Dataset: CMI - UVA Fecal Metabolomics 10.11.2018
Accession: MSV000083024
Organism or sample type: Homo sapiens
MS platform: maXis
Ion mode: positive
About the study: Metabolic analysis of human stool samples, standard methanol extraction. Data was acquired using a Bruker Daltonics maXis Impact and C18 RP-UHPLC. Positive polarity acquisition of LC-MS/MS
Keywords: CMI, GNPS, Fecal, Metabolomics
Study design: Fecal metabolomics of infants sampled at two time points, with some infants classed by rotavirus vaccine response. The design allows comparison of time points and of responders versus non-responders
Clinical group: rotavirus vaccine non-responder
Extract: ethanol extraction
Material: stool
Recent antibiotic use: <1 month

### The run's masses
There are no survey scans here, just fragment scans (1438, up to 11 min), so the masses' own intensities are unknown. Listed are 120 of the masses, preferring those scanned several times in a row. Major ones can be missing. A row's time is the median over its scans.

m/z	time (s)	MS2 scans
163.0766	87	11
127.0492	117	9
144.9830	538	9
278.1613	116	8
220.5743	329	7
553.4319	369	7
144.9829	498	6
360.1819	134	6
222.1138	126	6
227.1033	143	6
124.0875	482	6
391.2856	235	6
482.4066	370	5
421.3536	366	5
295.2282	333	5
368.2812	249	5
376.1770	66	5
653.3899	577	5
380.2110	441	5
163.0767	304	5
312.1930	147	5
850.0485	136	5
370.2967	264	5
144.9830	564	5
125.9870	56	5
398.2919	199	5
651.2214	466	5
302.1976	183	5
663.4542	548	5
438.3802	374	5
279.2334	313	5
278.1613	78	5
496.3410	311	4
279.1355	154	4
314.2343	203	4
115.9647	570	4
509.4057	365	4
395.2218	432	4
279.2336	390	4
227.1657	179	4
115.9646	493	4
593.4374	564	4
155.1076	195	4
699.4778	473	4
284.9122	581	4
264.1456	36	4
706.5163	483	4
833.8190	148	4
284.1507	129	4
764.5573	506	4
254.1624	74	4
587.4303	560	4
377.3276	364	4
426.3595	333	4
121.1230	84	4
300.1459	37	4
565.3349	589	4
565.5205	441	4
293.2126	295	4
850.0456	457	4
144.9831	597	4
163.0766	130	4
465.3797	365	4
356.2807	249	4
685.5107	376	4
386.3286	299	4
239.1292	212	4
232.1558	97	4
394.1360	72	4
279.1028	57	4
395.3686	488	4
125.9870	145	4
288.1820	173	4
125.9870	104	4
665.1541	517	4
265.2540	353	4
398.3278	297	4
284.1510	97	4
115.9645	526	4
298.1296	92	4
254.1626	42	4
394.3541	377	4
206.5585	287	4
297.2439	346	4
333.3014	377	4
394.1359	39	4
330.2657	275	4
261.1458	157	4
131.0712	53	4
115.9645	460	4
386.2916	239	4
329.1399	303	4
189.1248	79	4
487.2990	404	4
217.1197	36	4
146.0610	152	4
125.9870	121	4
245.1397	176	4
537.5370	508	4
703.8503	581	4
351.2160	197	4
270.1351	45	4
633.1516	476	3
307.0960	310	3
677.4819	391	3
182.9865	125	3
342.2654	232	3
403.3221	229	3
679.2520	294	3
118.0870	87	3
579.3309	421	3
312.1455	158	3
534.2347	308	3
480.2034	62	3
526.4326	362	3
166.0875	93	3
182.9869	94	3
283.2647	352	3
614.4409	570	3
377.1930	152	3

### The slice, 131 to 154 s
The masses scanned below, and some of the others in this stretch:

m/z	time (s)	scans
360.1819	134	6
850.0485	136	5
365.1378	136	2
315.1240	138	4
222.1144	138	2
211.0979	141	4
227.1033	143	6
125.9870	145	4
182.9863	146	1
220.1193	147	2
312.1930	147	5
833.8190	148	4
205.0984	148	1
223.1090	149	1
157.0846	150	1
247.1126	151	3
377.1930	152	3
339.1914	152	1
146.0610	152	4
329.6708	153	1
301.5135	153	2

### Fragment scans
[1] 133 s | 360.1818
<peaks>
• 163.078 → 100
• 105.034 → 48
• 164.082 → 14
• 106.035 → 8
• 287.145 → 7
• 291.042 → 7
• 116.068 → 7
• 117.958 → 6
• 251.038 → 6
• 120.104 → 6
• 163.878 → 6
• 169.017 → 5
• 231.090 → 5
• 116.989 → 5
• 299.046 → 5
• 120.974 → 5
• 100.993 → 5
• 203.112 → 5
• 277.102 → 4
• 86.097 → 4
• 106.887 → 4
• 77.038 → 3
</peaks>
The ion is C20H26NO5+. This scan alone may not settle the call. Much of the strong signal is not assigned to this ion.

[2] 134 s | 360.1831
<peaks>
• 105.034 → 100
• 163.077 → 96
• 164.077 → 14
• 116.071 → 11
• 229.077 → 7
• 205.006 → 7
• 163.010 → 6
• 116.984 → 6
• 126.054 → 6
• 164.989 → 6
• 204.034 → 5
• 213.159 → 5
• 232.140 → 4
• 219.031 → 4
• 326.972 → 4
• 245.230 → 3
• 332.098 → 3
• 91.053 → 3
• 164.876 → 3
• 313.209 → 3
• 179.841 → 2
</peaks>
The ion is C20H26NO5+. This scan alone may not settle the call.
Peak assignments: m/z 105.034 C7H5O+; m/z 116.071 C5H10NO2+; m/z 163.077 C10H11O2+

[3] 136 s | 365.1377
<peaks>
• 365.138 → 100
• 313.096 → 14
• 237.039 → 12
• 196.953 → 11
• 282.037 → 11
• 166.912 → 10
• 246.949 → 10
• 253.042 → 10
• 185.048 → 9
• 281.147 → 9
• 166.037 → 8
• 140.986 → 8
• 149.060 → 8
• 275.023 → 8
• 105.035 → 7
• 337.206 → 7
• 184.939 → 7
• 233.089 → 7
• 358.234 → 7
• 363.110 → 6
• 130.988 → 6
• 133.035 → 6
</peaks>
Tentative composition C20H22NaO5+. This ion alone may not settle the call.

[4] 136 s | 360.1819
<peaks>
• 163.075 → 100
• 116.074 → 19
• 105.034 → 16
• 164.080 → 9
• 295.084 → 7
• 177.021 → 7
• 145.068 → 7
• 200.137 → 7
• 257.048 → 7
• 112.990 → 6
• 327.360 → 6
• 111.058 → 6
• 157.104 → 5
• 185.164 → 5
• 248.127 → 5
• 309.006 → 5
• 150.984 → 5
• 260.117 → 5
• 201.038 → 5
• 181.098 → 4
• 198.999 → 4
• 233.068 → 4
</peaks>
The ion is C20H26NO5+.

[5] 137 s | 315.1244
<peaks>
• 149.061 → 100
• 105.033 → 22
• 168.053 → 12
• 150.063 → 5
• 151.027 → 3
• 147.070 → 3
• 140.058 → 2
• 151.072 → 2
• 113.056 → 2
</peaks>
Likely Diethylene glycol dibenzoate, O=C(OCCOCCOC(=O)c1ccccc1)c1ccccc1 (C18H18O5, [M+H]+). This scan alone may not settle the call.
Ranked candidates for C18H18O5 [M+H]+: Diethylene glycol dibenzoate, O=C(OCCOCCOC(=O)c1ccccc1)c1ccccc1: 0.87; something else: 0.13
Peak assignments: m/z 105.033 C7H5O+ benzoyl; m/z 149.061 C9H9O2+ (piece *CCOC(=O)c1ccccc1)

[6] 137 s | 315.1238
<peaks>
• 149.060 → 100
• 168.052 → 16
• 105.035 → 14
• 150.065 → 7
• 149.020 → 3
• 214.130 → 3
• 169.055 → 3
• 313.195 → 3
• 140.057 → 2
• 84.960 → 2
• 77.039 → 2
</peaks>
Likely Diethylene glycol dibenzoate, O=C(OCCOCCOC(=O)c1ccccc1)c1ccccc1 (C18H18O5, [M+H]+). This scan alone may not settle the call.
Ranked candidates for C18H18O5 [M+H]+: Diethylene glycol dibenzoate, O=C(OCCOCCOC(=O)c1ccccc1)c1ccccc1: 0.87; something else: 0.13
Peak assignments: m/z 105.035 C7H5O+ benzoyl; m/z 149.060 C9H9O2+ (piece *CCOC(=O)c1ccccc1)

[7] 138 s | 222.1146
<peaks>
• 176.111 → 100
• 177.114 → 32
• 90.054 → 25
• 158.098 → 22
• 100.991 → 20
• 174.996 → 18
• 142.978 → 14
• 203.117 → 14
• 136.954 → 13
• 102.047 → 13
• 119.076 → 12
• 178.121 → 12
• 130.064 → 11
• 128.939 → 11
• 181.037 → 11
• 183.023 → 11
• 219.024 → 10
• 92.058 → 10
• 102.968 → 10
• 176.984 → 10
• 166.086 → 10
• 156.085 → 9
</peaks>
Tentative composition C12H16NO3+.

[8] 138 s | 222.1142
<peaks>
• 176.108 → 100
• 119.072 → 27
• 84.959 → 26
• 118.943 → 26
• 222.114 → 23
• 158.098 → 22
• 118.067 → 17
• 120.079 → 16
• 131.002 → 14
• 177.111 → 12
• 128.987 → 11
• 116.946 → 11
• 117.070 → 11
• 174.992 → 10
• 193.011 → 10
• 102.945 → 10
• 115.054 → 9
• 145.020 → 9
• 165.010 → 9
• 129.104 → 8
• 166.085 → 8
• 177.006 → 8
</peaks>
Likely formula C12H15NO3 ([M+H]+, ion C12H16NO3+).
Peak assignments: m/z 115.054 C9H7+; m/z 117.070 C9H9+; m/z 119.072 C5H11O3+; m/z 158.098 C11H12N+; m/z 176.108 C11H14NO+; m/z 222.114 C12H16NO3+ (precursor)

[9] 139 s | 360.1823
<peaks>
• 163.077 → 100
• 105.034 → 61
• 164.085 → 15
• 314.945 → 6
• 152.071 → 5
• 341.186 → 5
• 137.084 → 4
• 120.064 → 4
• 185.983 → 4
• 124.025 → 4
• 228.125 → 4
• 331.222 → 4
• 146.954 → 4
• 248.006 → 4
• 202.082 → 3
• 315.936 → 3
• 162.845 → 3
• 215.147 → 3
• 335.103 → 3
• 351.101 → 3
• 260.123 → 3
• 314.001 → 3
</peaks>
Likely Di(propylene glycol) dibenzoate, CC(COCC(C)OC(=O)c1ccccc1)OC(=O)c1ccccc1 or a close isomer (C20H22O5, [M+NH4]+). Class: Benzene and substituted derivatives.
Ranked candidates for C20H22O5 [M+NH4]+: Di(propylene glycol) dibenzoate, CC(COCC(C)OC(=O)c1ccccc1)OC(=O)c1ccccc1: 0.43; 2-(2-benzoyloxypropoxy)propyl benzoate, CC(COC(=O)c1ccccc1)OCC(C)OC(=O)c1ccccc1: 0.14; 2-(1-benzoyloxypropan-2-yloxy)propyl benzoate, CC(COC(=O)c1ccccc1)OC(C)COC(=O)c1ccccc1: 0.06; 3-(3-benzoyloxypropoxy)propyl benzoate, O=C(OCCCOCCCOC(=O)c1ccccc1)c1ccccc1: 0.04; something else: 0.33
Peak assignments: m/z 105.034 C7H5O+; m/z 152.071 C8H10NO2+; m/z 163.077 C10H11O2+; m/z 164.085 C10H12O2+•

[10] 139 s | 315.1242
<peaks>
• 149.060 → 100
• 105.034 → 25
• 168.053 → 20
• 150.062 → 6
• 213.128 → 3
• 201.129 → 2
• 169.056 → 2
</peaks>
[M+H]+ of C18H18O5; a weak lead is Diethylene glycol dibenzoate, O=C(OCCOCCOC(=O)c1ccccc1)c1ccccc1 or something close to it. This scan alone may not settle the call.
Ranked candidates for C18H18O5 [M+H]+: Diethylene glycol dibenzoate, O=C(OCCOCCOC(=O)c1ccccc1)c1ccccc1: 0.39; something else: 0.61
Peak assignments: m/z 105.034 C7H5O+; m/z 149.060 C9H9O2+

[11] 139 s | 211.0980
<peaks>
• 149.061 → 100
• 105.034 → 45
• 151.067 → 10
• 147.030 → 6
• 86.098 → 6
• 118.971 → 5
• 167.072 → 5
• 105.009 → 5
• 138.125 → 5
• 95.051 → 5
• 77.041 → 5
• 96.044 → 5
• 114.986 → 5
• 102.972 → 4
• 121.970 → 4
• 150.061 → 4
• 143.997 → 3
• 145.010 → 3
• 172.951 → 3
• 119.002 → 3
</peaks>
Likely 2-(2-Hydroxyethoxy)ethyl benzoate, O=C(OCCOCCO)c1ccccc1 (C11H14O4, [M+H]+). Class: Benzene and substituted derivatives. This scan alone may not settle the call.
Ranked candidates for C11H14O4 [M+H]+: 2-(2-Hydroxyethoxy)ethyl benzoate, O=C(OCCOCCO)c1ccccc1: 0.71; something else: 0.29
Peak assignments: m/z 95.051 C6H7O+; m/z 105.034 C7H5O+ benzoyl; m/z 149.061 C9H9O2+ (piece *CCOC(=O)c1ccccc1); m/z 167.072 C9H11O3+

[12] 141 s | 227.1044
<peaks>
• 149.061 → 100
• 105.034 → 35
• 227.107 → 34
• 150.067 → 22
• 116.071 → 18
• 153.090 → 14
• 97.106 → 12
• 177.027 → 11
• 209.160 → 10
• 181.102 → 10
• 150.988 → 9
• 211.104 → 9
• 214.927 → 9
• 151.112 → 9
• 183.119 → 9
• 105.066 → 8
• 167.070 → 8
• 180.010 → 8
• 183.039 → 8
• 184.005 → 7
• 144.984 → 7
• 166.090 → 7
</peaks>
The ion is C10H15N2O4+.
Ranked candidates for C10H14N2O4 [M+H]+: Carbidopa, CC(Cc1ccc(O)c(O)c1)(NN)C(=O)O: 0.12; something else: 0.88
Peak assignments: m/z 105.034 C7H5O+; m/z 105.066 C3H9N2O2+; m/z 116.071 C5H10NO2+; m/z 149.061 C9H9O2+; m/z 167.070 C9H11O3+

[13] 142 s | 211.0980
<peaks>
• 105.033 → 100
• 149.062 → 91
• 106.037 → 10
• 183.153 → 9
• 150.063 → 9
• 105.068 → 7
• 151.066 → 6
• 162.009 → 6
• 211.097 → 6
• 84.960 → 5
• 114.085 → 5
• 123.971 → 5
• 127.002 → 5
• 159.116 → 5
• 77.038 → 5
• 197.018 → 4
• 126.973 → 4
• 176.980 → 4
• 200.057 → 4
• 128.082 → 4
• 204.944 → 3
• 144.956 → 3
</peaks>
Likely 2-(2-Hydroxyethoxy)ethyl benzoate, O=C(OCCOCCO)c1ccccc1 (C11H14O4, [M+H]+). Class: Benzene and substituted derivatives. This scan alone may not settle the call.
Ranked candidates for C11H14O4 [M+H]+: 2-(2-Hydroxyethoxy)ethyl benzoate, O=C(OCCOCCO)c1ccccc1: 0.77; something else: 0.23
Peak assignments: m/z 105.033 C7H5O+ benzoyl; m/z 127.002 C5H3O4+; m/z 211.097 C11H15O4+ (precursor)

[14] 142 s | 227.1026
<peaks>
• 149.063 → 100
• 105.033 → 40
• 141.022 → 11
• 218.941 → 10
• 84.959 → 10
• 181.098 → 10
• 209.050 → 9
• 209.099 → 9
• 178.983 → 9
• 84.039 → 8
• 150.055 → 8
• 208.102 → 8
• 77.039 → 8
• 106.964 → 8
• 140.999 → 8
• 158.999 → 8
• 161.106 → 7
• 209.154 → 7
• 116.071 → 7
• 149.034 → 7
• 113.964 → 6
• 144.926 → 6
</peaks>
The ion is C10H15N2O4+. This scan alone may not settle the call. Much of the strong signal is not assigned to this ion.

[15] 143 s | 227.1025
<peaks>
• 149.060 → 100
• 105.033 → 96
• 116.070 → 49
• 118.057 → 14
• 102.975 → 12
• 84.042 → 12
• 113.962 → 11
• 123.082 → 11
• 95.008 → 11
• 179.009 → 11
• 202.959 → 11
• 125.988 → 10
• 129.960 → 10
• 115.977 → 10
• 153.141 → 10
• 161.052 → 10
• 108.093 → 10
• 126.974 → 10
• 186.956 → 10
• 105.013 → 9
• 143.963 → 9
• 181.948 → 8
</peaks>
The ion is C10H15N2O4+. This scan alone may not settle the call.
Peak assignments: m/z 105.033 C7H5O+; m/z 116.070 C5H10NO2+; m/z 149.060 C9H9O2+

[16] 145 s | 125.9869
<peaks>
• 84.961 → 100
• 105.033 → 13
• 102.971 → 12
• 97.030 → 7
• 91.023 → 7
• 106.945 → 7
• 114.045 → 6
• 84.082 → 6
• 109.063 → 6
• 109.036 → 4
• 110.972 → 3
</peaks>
Likely inorganic or metal-containing ion.

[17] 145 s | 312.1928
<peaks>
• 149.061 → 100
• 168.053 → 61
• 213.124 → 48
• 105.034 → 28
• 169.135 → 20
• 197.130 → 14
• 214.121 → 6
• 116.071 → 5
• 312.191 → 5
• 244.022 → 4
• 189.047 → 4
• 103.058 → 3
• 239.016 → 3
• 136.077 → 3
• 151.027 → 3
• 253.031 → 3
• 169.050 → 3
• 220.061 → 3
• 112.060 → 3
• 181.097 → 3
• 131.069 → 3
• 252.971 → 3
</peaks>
Likely Val-pro-pro, CC(C)C(N)C(=O)N1CCCC1C(=O)N1CCCC1C(=O)O or a close isomer (C15H25N3O4, [M+H]+). This scan alone may not settle the call.
Peak assignments: m/z 105.034 C7H5O+; m/z 116.071 C5H10NO2+; m/z 149.061 C9H9O2+; m/z 168.053 C7H8N2O3+•; m/z 169.135 C9H17N2O+; m/z 197.130 C10H17N2O2+; m/z 213.124 C10H17N2O3+; m/z 214.121 C9H16N3O3+; m/z 312.191 C15H26N3O4+ (precursor)

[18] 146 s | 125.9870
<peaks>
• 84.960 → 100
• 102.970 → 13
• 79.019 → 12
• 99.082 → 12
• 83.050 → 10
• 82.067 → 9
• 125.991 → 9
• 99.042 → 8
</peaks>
By mass alone: 79.019 C5H3O+.

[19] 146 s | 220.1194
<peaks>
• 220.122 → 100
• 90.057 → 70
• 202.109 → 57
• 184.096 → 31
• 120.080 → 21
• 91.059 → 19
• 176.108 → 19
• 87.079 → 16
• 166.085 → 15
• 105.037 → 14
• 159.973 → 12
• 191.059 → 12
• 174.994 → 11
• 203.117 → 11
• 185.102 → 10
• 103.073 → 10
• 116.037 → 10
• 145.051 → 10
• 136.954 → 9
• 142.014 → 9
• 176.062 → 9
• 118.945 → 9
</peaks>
Mass differences fit H2O to 202.109.

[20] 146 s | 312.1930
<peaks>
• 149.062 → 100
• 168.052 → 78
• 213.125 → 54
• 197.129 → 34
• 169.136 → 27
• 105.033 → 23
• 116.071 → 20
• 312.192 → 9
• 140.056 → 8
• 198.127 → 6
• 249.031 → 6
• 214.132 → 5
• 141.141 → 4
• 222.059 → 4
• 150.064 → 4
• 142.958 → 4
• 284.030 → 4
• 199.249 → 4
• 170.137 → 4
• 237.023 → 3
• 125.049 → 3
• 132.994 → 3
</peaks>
Tentative composition C15H26N3O4+. This scan alone may not settle the call.

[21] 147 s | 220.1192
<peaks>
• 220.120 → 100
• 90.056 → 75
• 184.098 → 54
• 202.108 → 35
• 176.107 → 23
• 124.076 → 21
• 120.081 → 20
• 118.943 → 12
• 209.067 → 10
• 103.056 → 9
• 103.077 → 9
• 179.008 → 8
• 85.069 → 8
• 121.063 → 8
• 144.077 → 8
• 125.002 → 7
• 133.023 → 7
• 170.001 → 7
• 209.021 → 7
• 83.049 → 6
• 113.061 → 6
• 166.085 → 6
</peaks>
The ion is C9H18NO5+.
Ranked candidates for C9H17NO5 [M+H]+: pantothenic acid, CC(C)(CO)C(O)C(=O)NCCC(=O)O: 0.35; 3-[(2,4-dihydroxy-4-methylpentanoyl)amino]propanoic acid, CC(C)(O)CC(O)C(=O)NCCC(=O)O: 0.05; something else: 0.60
Peak assignments: m/z 83.049 C5H7O+; m/z 90.056 C3H8NO2+; m/z 103.077 C5H11O2+; m/z 113.061 C6H9O2+; m/z 120.081 C8H10N+; m/z 124.076 C7H10NO+; m/z 184.098 C9H14NO3+; m/z 202.108 C9H16NO4+; m/z 220.120 C9H18NO5+ (precursor)

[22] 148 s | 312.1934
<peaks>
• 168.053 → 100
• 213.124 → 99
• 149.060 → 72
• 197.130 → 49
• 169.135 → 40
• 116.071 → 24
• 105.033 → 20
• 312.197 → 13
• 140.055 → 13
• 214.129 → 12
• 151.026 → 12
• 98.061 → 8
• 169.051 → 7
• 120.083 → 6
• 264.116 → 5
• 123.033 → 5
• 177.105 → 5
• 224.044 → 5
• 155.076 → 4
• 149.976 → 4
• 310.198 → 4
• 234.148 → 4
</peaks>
Likely Val-pro-pro, CC(C)C(N)C(=O)N1CCCC1C(=O)N1CCCC1C(=O)O or a close isomer (C15H25N3O4, [M+H]+). This scan alone may not settle the call.
Peak assignments: m/z 98.061 C5H8NO+; m/z 116.071 C5H10NO2+; m/z 149.060 C9H9O2+; m/z 151.026 C7H5NO3+•; m/z 168.053 C7H8N2O3+•; m/z 169.051 C8H9O4+; m/z 169.135 C9H17N2O+; m/z 197.130 C10H17N2O2+; m/z 213.124 C10H17N2O3+; m/z 312.197 C15H26N3O4+ (precursor)

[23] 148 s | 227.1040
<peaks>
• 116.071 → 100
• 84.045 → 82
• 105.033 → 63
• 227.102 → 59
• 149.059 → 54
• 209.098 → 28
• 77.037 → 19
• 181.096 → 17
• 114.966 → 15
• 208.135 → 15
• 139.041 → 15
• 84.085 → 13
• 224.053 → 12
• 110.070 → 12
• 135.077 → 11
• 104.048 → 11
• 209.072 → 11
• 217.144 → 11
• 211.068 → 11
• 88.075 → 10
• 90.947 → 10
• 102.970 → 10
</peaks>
By mass alone: 116.071 C5H10NO2+, 88.075 C4H10NO+, 84.045 C4H6NO+. Possible markers: 84.045 (glutamate or glutamine fragment).

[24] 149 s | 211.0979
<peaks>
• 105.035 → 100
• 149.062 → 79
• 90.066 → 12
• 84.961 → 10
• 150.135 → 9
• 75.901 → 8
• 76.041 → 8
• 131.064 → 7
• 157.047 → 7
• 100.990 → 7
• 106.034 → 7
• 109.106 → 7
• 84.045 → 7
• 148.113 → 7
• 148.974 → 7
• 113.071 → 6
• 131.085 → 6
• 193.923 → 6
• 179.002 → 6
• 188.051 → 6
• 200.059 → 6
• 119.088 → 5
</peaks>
Likely formula C11H14O4 ([M+H]+, ion C11H15O4+). Class: Benzene and substituted derivatives.
Ranked candidates for C11H14O4 [M+H]+: 2-(2-Hydroxyethoxy)ethyl benzoate, O=C(OCCOCCO)c1ccccc1: 0.38; 2-(methoxymethoxy)ethyl benzoate, COCOCCOC(=O)c1ccccc1: 0.26; something else: 0.36
Peak assignments: m/z 105.035 C7H5O+

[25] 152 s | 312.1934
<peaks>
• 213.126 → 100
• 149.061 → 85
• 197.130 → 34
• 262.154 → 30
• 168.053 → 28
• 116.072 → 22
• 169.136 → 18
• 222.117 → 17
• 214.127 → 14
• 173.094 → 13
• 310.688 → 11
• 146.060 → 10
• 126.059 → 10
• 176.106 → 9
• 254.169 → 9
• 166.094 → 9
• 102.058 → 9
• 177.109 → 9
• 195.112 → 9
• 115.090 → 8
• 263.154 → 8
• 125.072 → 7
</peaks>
Likely Val-pro-pro, CC(C)C(N)C(=O)N1CCCC1C(=O)N1CCCC1C(=O)O or a close isomer (C15H25N3O4, [M+H]+). This scan alone may not settle the call.
Peak assignments: m/z 116.072 C5H10NO2+; m/z 125.072 C6H9N2O+; m/z 146.060 C9H8NO+; m/z 149.061 C9H9O2+; m/z 197.130 C10H17N2O2+; m/z 213.126 C10H17N2O3+; m/z 222.117 C15H14N2+•

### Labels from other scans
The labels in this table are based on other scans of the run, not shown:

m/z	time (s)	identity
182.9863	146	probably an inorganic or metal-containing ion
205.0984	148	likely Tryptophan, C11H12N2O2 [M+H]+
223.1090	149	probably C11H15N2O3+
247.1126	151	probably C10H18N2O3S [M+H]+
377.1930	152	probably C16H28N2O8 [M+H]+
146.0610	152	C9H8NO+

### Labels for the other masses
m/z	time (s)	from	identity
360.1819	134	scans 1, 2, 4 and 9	likely Di(propylene glycol) dibenzoate or an isomer, C20H22O5 [M+NH4]+, usually a lab contaminant
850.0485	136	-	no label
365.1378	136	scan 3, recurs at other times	tentatively C20H22NaO5+ (perhaps background, or a peak's tail)
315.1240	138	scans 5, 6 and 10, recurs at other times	likely Diethylene glycol dibenzoate, C18H18O5 [M+H]+, usually a lab contaminant (perhaps background, or a peak's tail)
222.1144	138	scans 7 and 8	probably C12H15NO3 [M+H]+
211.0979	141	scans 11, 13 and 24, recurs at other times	likely 2-(2-Hydroxyethoxy)ethyl benzoate, C11H14O4 [M+H]+, usually a lab contaminant (perhaps background, or a peak's tail)
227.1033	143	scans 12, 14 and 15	C10H15N2O4+
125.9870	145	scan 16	probably an inorganic or metal-containing ion
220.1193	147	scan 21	C9H18NO5+
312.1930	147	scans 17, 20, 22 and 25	likely Val-pro-pro or an isomer, C15H25N3O4 [M+H]+
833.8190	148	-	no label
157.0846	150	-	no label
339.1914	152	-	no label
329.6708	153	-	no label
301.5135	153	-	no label